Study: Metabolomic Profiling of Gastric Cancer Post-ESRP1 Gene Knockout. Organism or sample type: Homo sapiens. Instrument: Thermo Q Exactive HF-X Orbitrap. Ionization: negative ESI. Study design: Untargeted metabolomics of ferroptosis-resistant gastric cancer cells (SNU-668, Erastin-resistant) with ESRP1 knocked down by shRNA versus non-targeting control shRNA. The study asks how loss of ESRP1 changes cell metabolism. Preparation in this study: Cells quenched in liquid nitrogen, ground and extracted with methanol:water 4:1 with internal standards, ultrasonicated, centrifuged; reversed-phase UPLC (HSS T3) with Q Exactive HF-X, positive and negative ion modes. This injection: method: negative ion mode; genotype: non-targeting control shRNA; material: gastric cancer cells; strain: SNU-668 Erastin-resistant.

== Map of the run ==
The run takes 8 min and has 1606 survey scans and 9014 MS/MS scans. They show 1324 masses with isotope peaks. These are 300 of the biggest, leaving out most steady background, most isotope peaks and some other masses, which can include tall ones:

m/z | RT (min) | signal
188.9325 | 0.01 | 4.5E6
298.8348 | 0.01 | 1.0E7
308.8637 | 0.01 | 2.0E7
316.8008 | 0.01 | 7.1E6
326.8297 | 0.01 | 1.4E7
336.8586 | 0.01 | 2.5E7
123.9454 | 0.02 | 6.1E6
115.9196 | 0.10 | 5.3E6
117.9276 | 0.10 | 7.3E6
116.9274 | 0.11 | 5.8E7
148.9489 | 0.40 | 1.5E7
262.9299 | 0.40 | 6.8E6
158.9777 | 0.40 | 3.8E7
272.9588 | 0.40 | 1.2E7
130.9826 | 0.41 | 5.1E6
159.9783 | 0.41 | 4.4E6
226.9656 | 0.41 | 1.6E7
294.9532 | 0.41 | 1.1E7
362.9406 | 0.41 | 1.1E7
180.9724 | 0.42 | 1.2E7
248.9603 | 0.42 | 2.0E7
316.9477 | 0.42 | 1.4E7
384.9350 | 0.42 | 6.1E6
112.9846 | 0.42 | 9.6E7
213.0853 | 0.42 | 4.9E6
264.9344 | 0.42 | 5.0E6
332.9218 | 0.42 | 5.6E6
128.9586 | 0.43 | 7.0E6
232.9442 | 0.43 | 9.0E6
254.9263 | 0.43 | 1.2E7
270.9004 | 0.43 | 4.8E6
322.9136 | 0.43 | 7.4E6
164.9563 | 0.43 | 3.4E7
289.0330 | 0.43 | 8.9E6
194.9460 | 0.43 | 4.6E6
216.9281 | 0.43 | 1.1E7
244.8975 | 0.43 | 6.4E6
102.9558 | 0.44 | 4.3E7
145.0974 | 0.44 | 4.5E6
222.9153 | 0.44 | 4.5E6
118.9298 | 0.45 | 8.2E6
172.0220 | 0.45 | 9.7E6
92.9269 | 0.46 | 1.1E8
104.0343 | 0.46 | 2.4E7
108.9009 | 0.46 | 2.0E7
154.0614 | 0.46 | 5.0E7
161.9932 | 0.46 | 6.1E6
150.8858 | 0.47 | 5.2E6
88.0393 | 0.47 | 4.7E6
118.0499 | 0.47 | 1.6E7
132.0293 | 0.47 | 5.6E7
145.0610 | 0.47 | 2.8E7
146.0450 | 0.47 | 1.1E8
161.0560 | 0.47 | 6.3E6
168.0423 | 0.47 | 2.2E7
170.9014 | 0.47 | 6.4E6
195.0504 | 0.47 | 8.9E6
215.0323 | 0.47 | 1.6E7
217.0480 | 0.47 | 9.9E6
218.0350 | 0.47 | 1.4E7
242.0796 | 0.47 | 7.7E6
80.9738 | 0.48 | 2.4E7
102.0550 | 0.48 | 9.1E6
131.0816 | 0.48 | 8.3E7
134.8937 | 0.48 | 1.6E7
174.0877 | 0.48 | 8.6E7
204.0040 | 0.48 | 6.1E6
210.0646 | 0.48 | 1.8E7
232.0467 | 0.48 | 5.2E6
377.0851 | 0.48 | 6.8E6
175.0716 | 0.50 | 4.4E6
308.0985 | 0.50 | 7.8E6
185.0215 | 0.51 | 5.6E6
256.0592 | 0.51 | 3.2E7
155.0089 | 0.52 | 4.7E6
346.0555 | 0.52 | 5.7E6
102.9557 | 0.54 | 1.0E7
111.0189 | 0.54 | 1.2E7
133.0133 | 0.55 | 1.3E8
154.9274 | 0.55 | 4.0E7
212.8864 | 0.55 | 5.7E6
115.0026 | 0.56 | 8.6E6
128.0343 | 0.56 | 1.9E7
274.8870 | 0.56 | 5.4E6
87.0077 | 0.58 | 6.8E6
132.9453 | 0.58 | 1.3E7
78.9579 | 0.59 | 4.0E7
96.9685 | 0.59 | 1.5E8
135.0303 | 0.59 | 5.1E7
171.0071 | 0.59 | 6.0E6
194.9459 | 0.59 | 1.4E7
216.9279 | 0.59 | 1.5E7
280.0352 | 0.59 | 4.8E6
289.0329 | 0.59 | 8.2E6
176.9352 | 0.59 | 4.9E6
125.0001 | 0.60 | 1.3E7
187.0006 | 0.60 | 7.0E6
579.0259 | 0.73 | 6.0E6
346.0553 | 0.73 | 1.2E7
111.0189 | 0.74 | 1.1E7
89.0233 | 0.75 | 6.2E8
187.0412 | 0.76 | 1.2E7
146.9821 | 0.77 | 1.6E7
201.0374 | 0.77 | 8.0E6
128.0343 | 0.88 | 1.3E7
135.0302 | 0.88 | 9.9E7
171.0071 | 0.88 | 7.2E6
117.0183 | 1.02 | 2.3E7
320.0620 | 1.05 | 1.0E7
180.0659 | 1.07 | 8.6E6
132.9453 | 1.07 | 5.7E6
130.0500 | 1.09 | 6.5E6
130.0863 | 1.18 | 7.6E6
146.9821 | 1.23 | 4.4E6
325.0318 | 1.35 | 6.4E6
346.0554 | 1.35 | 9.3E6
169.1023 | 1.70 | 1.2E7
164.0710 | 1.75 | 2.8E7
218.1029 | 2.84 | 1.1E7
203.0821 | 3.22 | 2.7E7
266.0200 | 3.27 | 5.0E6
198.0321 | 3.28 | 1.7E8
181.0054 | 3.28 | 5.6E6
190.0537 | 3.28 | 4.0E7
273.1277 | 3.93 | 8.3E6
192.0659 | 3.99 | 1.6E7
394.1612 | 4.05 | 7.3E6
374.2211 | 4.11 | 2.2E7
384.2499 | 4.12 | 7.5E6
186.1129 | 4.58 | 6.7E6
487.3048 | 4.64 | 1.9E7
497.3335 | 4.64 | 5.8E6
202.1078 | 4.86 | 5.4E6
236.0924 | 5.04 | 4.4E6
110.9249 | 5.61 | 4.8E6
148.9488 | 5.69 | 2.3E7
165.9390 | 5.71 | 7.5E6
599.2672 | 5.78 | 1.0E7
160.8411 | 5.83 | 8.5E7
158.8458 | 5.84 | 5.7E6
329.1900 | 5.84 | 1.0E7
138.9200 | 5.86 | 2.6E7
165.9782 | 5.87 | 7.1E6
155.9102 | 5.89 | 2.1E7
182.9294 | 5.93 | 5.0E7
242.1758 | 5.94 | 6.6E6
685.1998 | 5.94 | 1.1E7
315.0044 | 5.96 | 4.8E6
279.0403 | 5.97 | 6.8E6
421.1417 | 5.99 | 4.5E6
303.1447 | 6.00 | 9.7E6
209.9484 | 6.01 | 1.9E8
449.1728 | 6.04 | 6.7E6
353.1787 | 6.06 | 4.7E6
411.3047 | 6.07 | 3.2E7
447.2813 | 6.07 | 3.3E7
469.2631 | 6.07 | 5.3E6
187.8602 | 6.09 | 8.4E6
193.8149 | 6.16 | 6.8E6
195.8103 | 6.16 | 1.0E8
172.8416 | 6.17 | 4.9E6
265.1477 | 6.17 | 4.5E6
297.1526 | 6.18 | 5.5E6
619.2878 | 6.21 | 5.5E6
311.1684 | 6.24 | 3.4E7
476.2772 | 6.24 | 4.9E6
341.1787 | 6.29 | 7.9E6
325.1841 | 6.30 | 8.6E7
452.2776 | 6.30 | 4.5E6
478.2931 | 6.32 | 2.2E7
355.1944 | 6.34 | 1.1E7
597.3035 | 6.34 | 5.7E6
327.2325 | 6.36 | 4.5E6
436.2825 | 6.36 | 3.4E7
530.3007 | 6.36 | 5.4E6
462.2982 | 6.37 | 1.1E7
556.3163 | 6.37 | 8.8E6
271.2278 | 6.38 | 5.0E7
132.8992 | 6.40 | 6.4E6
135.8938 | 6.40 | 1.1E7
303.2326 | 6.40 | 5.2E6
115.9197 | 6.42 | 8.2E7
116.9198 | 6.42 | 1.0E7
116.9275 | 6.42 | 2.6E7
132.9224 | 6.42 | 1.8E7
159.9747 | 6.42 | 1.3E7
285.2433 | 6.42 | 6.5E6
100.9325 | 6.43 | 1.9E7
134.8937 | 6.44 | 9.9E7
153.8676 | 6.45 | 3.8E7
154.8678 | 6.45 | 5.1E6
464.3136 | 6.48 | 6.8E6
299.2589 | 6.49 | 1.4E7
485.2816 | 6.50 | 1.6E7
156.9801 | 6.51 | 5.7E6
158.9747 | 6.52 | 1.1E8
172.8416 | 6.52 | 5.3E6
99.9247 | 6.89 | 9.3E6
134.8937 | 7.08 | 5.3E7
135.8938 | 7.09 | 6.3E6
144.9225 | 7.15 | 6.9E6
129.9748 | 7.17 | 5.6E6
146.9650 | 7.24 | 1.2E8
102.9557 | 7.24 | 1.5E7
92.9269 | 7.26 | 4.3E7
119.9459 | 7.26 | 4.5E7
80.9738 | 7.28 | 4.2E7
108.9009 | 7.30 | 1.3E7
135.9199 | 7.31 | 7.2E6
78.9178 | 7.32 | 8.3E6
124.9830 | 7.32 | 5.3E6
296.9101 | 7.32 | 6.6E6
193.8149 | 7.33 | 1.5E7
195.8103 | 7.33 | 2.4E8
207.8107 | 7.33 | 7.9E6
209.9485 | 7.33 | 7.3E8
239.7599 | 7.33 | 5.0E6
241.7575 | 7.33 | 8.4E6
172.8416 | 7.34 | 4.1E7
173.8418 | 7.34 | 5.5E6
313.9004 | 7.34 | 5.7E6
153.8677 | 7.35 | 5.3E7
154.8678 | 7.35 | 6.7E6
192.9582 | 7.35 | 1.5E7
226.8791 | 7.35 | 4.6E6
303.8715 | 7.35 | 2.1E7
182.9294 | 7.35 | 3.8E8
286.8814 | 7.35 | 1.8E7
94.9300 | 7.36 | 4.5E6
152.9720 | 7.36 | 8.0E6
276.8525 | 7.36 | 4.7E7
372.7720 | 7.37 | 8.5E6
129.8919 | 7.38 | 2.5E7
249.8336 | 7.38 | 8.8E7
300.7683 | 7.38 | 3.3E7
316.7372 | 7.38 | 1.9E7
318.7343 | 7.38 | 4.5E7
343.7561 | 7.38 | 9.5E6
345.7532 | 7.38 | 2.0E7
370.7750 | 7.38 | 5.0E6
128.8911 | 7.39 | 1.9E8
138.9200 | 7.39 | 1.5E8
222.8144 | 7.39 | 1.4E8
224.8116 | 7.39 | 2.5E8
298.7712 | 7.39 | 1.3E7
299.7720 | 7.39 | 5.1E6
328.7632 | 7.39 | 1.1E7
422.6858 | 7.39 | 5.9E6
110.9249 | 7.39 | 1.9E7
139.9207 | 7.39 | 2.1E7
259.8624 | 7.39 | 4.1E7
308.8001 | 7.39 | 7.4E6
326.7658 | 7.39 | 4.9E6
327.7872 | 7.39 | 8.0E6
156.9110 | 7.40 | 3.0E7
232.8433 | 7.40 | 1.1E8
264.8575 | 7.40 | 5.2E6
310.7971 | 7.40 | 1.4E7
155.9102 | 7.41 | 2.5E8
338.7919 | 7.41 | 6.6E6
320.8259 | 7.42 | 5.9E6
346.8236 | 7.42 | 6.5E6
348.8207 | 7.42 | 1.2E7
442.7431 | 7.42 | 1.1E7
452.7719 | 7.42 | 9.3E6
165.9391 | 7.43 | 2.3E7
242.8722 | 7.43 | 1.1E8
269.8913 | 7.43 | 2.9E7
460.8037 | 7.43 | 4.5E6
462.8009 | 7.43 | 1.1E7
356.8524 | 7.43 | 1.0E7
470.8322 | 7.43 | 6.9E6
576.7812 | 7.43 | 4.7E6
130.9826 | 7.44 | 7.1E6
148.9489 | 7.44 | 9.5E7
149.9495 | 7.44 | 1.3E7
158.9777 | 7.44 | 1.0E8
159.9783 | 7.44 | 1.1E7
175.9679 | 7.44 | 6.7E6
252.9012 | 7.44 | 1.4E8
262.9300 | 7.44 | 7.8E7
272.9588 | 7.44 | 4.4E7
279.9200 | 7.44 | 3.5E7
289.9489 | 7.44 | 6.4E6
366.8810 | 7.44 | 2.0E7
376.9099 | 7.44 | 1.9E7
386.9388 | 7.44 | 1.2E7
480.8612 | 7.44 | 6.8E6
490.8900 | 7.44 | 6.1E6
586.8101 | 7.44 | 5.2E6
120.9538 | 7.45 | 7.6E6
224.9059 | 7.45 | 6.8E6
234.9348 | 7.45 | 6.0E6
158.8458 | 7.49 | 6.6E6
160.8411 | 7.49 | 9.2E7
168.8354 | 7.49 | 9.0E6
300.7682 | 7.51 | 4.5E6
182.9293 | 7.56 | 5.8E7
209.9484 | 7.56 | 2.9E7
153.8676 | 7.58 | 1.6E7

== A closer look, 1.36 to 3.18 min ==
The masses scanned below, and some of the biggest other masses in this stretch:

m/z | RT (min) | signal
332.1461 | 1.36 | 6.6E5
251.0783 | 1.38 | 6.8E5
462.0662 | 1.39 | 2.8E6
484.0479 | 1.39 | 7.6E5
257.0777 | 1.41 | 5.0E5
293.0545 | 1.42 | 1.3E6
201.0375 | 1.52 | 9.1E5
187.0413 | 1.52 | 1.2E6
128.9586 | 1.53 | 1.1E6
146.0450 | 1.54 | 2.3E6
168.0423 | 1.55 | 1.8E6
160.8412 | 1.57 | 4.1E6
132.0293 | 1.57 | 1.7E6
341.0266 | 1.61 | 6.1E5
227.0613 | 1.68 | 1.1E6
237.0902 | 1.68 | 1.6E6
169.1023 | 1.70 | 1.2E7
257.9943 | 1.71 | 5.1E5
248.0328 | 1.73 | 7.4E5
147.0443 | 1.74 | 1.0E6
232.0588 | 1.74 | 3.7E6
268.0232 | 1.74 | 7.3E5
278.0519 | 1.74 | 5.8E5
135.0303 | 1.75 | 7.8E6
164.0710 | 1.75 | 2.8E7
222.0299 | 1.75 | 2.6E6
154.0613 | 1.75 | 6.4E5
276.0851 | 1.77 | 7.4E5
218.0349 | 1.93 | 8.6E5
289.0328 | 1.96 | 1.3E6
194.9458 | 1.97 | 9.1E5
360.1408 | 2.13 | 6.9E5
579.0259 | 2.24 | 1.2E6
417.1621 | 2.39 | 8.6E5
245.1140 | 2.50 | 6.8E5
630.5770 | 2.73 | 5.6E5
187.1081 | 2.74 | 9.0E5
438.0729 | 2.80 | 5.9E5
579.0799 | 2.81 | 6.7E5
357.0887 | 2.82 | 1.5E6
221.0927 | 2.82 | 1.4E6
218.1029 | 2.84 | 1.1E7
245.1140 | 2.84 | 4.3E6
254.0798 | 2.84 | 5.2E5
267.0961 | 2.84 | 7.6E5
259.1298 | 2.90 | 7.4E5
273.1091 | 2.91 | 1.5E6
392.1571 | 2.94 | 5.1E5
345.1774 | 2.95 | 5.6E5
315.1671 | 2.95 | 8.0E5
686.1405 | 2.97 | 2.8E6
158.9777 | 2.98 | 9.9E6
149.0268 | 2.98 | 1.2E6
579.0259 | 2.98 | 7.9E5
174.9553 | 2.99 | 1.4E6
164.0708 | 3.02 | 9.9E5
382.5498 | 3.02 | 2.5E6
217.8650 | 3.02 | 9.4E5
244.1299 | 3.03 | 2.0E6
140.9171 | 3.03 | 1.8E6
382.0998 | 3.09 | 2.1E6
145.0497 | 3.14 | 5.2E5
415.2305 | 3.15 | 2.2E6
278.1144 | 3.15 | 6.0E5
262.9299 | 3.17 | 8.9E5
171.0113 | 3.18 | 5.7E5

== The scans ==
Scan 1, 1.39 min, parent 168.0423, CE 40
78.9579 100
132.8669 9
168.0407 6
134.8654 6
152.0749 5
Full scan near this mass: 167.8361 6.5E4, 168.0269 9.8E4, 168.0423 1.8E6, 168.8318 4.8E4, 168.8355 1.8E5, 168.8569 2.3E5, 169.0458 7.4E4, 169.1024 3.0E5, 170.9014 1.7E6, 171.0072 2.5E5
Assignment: Best ion formula, uncertain: C4H11NO4P-.
Structure candidates for C4H12NO4P [M-H]-, most likely first: Demanyl phosphate, CN(C)CCOP(=O)(O)O, p=41%; not listed, p=59%
Assigned peaks: 168.0407: precursor; 78.9579: O3P- loss of C4H11NO

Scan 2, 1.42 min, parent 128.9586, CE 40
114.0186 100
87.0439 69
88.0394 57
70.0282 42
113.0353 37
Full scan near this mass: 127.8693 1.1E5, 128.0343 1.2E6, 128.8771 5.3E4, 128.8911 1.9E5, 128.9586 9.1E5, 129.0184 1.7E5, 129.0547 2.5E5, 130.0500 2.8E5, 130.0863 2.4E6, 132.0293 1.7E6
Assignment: Best ion formula, uncertain: C3HN2S2-. A better scan would help confirm this. Some main peaks are unassigned, so the spectrum may be mixed.

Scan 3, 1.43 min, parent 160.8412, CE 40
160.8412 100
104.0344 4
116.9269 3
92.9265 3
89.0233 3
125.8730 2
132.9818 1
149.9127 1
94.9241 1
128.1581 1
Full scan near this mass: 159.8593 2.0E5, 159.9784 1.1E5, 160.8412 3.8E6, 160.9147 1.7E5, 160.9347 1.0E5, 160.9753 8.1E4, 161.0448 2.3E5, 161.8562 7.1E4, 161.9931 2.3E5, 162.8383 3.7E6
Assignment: Reads as inorganic or metal-containing ion.

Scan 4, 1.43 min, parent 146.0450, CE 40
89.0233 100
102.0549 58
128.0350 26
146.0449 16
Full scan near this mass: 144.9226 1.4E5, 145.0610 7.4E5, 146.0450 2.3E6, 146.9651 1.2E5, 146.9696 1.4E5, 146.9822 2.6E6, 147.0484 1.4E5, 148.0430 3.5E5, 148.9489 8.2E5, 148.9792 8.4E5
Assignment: Likely formula C5H9NO4 ([M-H]-, ion C5H8NO4-).
Structure candidates for C5H9NO4 [M-H]-, most likely first: glutamic acid, NC(CCC(=O)O)C(=O)O, p=39%; not listed, p=61%
Assigned peaks: 146.0449: precursor; 128.0350: C5H6NO3- loss of H2O; 102.0549: C4H8NO2- loss of CO2; 89.0233: C3H5O3- loss of C2H3NO

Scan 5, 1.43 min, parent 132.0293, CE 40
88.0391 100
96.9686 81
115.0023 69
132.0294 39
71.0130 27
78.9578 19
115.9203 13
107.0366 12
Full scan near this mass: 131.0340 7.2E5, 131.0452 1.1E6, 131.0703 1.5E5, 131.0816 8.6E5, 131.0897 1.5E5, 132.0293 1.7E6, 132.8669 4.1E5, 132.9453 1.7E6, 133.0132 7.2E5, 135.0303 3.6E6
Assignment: [M-H]- of C4H7NO4; best candidate, uncertain: Aspartic acid, NC(CC(=O)O)C(=O)O. Likely class: Carboxylic acids and derivatives.
Structure candidates for C4H7NO4 [M-H]-, most likely first: Aspartic acid, NC(CC(=O)O)C(=O)O, p=66%; not listed, p=34%
Assigned peaks: 132.0294: precursor; 115.0023: C4H3O4- loss of NH3; 88.0391: C3H6NO2- loss of CO2; 71.0130: C3H3O2- loss of CH3NO2

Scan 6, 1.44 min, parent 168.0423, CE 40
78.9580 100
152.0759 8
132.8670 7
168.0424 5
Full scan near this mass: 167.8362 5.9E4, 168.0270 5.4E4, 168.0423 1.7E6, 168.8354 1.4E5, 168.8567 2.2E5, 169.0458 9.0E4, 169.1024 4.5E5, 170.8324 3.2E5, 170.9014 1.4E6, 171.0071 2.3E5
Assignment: Best ion formula, uncertain: C4H11NO4P-.
Structure candidates for C4H12NO4P [M-H]-, most likely first: Demanyl phosphate, CN(C)CCOP(=O)(O)O, p=41%; not listed, p=59%
Assigned peaks: 168.0424: precursor; 78.9580: O3P- loss of C4H11NO

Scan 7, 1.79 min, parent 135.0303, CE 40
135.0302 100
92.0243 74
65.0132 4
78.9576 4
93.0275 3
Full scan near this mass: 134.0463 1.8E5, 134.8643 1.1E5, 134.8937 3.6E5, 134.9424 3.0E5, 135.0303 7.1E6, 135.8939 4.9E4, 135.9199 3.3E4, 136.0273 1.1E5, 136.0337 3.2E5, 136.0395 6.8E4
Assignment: The ion is C5H3N4O-. Likely class: Imidazopyrimidines.
Assigned peaks: 135.0302: precursor; 92.0243: C4H2N3- loss of HNCO; 65.0132: C3HN2- loss of C2H2N2O

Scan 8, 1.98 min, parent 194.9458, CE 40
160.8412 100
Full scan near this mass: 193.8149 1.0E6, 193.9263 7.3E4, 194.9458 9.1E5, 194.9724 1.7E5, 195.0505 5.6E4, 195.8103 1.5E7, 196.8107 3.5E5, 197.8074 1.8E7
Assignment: Reads as inorganic or metal-containing ion.

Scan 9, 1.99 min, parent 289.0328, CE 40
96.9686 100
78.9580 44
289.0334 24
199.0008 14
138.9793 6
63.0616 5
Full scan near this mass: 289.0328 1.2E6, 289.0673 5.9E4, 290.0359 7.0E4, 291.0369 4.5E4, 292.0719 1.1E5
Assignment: Likely formula C7H15O10P ([M-H]-, ion C7H14O10P-).
Structure candidates for C7H15O10P [M-H]-, most likely first: O=CC(O)C(O)C(O)C(O)C(O)COP(=O)(O)O, p=11%; O=P(O)(O)OCC1OC(O)(CO)C(O)C(O)C1O, p=6%; not listed, p=83%
Assigned peaks: 289.0334: precursor; 199.0008: C4H8O7P- loss of C3H6O3; 138.9793: C2H4O5P-; 96.9686: H2O4P-; 78.9580: O3P-

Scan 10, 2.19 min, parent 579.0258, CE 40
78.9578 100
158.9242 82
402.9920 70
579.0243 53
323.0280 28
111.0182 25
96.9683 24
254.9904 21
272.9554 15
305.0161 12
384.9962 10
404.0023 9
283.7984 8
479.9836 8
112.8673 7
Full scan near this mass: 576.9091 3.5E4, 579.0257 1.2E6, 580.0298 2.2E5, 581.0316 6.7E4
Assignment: The ion is C15H21N2O18P2-.
Assigned peaks: 579.0243: precursor; 402.9920: C9H13N2O12P2-; 384.9962: C13H11N2O8P2-; 323.0280: C7H17O10P2-; 305.0161: C9H10N2O8P-; 254.9904: C6H8O9P-; 96.9683: H2O4P-; 78.9578: O3P-

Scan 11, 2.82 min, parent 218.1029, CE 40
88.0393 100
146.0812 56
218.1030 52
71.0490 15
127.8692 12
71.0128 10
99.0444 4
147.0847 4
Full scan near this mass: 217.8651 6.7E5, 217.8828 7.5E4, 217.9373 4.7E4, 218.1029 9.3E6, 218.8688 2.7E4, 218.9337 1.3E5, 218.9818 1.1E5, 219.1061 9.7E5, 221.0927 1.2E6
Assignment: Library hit: pantothenic acid; C9H17NO5; [M-H]-; CC(C)(CO)C(O)C(=O)NCCC(=O)O. Regioisomers cannot be ruled out by MS2.
Assigned peaks: 218.1030: precursor; 146.0812: C6H12NO3- (piece *NC(=O)C(O)C(C)(C)CO); 99.0444: C5H7O2-; 88.0393: C3H6NO2-; 71.0490: C4H7O- (piece *C(C)(C)CO); 71.0128: C3H3O2-

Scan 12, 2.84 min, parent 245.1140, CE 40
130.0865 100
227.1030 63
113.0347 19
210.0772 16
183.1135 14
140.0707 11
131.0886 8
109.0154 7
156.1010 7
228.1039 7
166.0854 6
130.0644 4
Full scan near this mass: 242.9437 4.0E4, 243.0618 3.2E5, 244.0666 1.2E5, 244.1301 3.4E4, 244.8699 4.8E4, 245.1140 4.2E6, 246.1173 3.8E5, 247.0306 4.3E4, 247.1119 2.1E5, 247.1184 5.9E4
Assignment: Likely formula C10H18N2O5 ([M-H]-, ion C10H17N2O5-).
Structure candidates for C10H18N2O5 [M-H]-, most likely first: aspartylleucine, CC(C)CC(NC(=O)C(N)CC(=O)O)C(=O)O, p=16%; Asp-Ile, CCC(C)C(NC(=O)C(N)CC(=O)O)C(=O)O, p=14%; not listed, p=70%
Assigned peaks: 227.1030: C10H15N2O4- loss of H2O; 183.1135: C9H15N2O2- loss of CH2O3; 166.0854: C9H12NO2- loss of CH5NO3; 156.1010: C8H14NO2- loss of C2H3NO3; 140.0707: C7H10NO2-; 130.0865: C6H12NO2-; 130.0644: C9H8N-; 113.0347: C4H5N2O2-

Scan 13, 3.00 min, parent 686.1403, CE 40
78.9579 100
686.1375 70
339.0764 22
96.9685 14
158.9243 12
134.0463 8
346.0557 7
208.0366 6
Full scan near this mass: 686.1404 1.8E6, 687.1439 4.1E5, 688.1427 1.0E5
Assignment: 3'-Dephosphocoenzyme A, CC(C)(COP(=O)(O)OP(=O)(O)OCC1OC(n2cnc3c(N)ncnc32)C(O)C1O)C(O)C(=O)NCCC(=O)NCCS; C21H35N7O13P2S, [M-H]-. No standard was run.
Structure candidates for C21H35N7O13P2S [M-H]-, most likely first: 3'-Dephosphocoenzyme A, CC(C)(COP(=O)(O)OP(=O)(O)OCC1OC(n2cnc3c(N)ncnc32)C(O)C1O)C(O)C(=O)NCCC(=O)NCCS, p=97%; not listed, p=3%
Assigned peaks: 686.1375: precursor; 134.0463: C5H4N5- deprotonated adenine; 96.9685: H2O4P- dihydrogen phosphate; 78.9579: O3P- metaphosphate

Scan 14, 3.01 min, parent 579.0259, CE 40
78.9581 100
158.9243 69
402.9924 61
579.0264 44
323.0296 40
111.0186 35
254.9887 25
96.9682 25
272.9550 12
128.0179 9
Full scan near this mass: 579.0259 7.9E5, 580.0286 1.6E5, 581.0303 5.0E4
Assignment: C15H22N2O18P2, seen as [M-H]-. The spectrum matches Uridine 5'-diphosphoglucuronic acid, O=C(O)C1OC(OP(=O)(O)OP(=O)(O)OCC2OC(n3ccc(O)nc3=O)C(O)C2O)C(O)C(O)C1O (MSI level 2). No standard was run, so an isomer is possible.
Assigned peaks: 579.0264: precursor; 402.9924: C9H13N2O12P2-; 323.0296: C14H12O7P-; 272.9550: C5H7O9P2-; 111.0186: C4H3N2O2-; 96.9682: H2O4P-; 78.9581: O3P-

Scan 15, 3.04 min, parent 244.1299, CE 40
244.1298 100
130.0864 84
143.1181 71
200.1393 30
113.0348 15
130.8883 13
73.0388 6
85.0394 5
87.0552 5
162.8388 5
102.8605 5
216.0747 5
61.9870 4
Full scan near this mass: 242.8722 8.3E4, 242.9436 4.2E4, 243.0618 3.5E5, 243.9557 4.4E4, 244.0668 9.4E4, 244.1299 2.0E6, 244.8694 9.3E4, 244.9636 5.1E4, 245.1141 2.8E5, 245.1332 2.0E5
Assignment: Likely formula C10H19N3O4 ([M-H]-, ion C10H18N3O4-).
Structure candidates for C10H19N3O4 [M-H]-, most likely first: Gly-Gly-Leu, CC(C)CC(NC(=O)CNC(=O)CN)C(=O)O, p=10%; Gly-Gly-Ile, CCC(C)C(NC(=O)CNC(=O)CN)C(=O)O, p=4%; not listed, p=86%
Assigned peaks: 244.1298: precursor; 200.1393: C9H18N3O2- loss of CO2; 143.1181: C7H15N2O-; 130.0864: C6H12NO2-; 113.0348: C4H5N2O2-; 87.0552: C3H7N2O-; 85.0394: C3H5N2O-

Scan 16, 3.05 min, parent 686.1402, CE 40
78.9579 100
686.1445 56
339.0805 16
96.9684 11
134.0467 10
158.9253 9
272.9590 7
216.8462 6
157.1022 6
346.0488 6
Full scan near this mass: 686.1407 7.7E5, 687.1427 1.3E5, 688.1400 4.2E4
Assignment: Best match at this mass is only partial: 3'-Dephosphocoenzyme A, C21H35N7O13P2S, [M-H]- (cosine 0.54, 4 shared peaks). No formula scored well.

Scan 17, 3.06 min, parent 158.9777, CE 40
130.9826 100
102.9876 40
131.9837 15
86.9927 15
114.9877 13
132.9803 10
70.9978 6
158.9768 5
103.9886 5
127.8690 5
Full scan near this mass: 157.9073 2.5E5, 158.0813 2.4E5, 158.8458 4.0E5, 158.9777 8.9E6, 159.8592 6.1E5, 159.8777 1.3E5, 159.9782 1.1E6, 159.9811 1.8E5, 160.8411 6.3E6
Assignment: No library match. No formula scored well. Mass differences fit CO to 130.9826, CO2 to 114.9877.

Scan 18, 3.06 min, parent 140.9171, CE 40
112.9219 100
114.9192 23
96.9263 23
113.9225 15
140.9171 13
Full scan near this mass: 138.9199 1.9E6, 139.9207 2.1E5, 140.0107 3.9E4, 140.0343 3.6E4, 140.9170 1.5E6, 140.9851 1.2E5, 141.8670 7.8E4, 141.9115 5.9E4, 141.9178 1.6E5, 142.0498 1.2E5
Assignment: Reads as inorganic or metal-containing ion.

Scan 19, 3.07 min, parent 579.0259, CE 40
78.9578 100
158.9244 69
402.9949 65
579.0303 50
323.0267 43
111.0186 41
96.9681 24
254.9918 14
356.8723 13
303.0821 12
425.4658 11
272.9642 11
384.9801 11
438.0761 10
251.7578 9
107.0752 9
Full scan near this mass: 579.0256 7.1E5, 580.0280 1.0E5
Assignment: Likely Uridine 5'-diphosphoglucuronic acid, O=C(O)C1OC(OP(=O)(O)OP(=O)(O)OCC2OC(n3ccc(=O)[nH]c3=O)C(O)C2O)C(O)C(O)C1O or a close isomer (C15H22N2O18P2, [M-H]-).
Assigned peaks: 402.9949: C14H13O10P2-; 272.9642: C5H6O11P-; 111.0186: C4H3N2O2-; 96.9681: H2O4P-; 78.9578: O3P-

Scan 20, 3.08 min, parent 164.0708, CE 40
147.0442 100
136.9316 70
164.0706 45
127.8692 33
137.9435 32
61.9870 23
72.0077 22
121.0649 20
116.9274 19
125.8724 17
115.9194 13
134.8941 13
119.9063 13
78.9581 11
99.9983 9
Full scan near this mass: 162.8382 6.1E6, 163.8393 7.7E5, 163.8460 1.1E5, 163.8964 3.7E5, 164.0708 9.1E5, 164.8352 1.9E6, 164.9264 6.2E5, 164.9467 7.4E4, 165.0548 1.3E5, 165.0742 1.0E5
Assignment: Best ion formula, uncertain: C9H10NO2-. This spectrum alone may not be enough to confirm it. The spectrum may be mixed.

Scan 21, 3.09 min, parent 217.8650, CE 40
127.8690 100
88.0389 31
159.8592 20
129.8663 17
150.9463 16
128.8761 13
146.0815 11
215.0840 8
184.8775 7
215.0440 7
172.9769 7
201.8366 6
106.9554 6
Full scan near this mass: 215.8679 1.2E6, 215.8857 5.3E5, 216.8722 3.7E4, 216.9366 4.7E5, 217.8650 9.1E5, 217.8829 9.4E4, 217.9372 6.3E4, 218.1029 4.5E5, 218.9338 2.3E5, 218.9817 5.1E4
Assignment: Reads as inorganic or metal-containing ion.

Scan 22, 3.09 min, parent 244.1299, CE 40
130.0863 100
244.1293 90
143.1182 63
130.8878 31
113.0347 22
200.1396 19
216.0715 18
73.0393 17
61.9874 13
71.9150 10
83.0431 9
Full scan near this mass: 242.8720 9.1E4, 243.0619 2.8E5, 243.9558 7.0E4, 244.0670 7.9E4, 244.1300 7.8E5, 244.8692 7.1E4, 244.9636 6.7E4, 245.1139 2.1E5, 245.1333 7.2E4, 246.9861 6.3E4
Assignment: The ion is C10H18N3O4-.
Assigned peaks: 244.1293: precursor; 200.1396: C9H18N3O2- loss of CO2; 143.1182: C7H15N2O-; 130.0863: C6H12NO2-; 113.0347: C4H5N2O2-; 73.0393: C2H5N2O-

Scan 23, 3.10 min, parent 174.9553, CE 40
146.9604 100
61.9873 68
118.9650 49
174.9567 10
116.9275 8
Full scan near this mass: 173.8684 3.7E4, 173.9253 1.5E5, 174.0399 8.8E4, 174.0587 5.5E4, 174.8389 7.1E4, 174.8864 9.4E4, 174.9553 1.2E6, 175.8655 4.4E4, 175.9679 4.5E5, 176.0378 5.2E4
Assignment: Reads as inorganic or metal-containing ion.

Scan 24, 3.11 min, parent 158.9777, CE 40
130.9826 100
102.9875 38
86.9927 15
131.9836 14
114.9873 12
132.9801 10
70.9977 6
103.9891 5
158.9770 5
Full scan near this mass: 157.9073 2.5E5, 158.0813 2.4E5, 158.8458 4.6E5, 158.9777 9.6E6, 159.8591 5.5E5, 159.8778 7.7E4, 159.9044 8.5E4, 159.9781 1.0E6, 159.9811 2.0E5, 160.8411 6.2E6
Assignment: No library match. No formula scored well. Mass differences fit CO to 130.9826, CO2 to 114.9873.

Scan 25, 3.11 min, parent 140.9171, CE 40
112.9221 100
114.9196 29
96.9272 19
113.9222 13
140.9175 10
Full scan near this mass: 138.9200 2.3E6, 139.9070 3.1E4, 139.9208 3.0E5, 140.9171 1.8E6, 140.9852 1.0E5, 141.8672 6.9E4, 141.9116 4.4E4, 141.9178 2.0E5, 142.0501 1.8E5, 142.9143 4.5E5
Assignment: Reads as inorganic or metal-containing ion.

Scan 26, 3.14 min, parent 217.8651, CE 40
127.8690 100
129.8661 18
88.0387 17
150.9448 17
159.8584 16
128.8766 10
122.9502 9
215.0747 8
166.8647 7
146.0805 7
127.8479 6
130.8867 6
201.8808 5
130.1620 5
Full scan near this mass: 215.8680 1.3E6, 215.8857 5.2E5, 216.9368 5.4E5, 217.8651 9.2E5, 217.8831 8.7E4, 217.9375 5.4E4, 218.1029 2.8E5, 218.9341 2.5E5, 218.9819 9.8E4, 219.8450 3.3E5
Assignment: Reads as inorganic or metal-containing ion.

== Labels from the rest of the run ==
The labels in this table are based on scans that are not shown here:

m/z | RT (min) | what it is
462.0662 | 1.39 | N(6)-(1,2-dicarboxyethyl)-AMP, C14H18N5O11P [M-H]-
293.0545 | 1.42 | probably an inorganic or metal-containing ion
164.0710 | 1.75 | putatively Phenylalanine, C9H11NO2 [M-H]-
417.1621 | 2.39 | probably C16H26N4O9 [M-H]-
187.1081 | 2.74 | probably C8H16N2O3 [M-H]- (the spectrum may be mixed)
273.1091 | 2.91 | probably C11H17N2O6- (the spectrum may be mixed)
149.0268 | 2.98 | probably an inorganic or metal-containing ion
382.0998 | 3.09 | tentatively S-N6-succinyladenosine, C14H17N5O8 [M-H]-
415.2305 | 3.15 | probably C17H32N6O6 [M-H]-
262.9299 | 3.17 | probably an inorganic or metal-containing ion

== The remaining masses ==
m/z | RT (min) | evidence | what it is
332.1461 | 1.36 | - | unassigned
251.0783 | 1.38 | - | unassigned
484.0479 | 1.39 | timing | probably [M+Na-2H]- of the molecule that gives 462.0662 (N(6)-(1,2-dicarboxyethyl)-AMP)
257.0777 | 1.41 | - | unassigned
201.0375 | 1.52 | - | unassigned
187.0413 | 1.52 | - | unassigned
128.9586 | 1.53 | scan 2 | tentatively C3HN2S2- (the spectrum may be mixed)
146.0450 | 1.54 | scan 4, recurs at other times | probably C5H9NO4 [M-H]- (perhaps background, or a peak's tail)
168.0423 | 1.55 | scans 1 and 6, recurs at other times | tentatively C4H11NO4P- (perhaps background, or a peak's tail)
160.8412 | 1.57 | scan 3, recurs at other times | probably an inorganic or metal-containing ion (perhaps background, or a peak's tail)
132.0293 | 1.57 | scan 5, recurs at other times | tentatively Aspartic acid, C4H7NO4 [M-H]- (perhaps background, or a peak's tail)
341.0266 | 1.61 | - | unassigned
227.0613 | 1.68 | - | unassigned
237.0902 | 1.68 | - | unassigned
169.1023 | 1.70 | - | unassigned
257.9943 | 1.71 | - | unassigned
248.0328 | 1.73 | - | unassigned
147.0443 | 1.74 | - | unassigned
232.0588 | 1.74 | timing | probably [M-H+HCOONa]- of the molecule that gives 164.0710 (putatively Phenylalanine)
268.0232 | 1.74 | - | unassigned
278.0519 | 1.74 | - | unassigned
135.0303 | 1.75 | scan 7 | C5H3N4O-
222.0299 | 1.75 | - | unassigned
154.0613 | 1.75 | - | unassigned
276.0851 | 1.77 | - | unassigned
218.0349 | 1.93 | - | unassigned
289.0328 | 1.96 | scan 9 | probably C7H15O10P [M-H]-
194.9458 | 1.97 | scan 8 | probably an inorganic or metal-containing ion
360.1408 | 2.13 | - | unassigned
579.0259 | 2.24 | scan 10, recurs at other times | C15H21N2O18P2- (perhaps background, or a peak's tail)
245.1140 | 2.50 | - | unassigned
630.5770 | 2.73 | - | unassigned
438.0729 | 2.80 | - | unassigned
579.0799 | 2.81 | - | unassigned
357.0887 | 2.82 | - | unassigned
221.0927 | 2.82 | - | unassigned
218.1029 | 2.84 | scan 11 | putatively pantothenic acid, C9H17NO5 [M-H]-
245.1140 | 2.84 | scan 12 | probably C10H18N2O5 [M-H]-
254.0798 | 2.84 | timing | probably [M+Cl]- of the molecule that gives 218.1029 (putatively pantothenic acid)
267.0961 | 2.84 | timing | probably [M+Na-2H]- of the molecule that gives 245.1140 (C10H18N2O5)
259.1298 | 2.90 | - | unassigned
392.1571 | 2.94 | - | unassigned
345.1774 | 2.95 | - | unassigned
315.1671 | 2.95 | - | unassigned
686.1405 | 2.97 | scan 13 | 3'-Dephosphocoenzyme A, C21H35N7O13P2S [M-H]-
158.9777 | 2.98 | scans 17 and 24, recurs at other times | unassigned (perhaps background, or a peak's tail)
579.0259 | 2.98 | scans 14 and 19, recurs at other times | putatively Uridine 5'-diphosphoglucuronic acid or an isomer, C15H22N2O18P2 [M-H]- (perhaps background, or a peak's tail)
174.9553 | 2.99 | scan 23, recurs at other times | probably an inorganic or metal-containing ion (perhaps background, or a peak's tail)
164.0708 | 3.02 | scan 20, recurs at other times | tentatively C9H10NO2- (the spectrum may be mixed) (perhaps background, or a peak's tail)
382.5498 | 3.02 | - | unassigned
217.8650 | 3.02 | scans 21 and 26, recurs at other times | probably an inorganic or metal-containing ion (perhaps background, or a peak's tail)
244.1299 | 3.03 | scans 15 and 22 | probably C10H19N3O4 [M-H]-
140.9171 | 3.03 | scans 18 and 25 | probably an inorganic or metal-containing ion
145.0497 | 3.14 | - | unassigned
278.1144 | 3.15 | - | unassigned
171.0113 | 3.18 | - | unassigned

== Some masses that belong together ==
- At 1.39 min, 2 masses probably come from one molecule, N(6)-(1,2-dicarboxyethyl)-AMP (C14H18N5O11P): 462.0662 [M-H]- and 484.0479 [M+Na-2H]-.
- At 1.75 min, 2 masses probably come from one molecule, putatively Phenylalanine (C9H11NO2): 164.0710 [M-H]- and 232.0588 [M-H+HCOONa]-.
- At 2.84 min, 2 masses probably come from one molecule, putatively pantothenic acid (C9H17NO5): 218.1029 [M-H]- and 254.0798 [M+Cl]-.
- At 2.84 min, 2 masses probably come from one molecule, C10H18N2O5: 245.1140 [M-H]- and 267.0961 [M+Na-2H]-.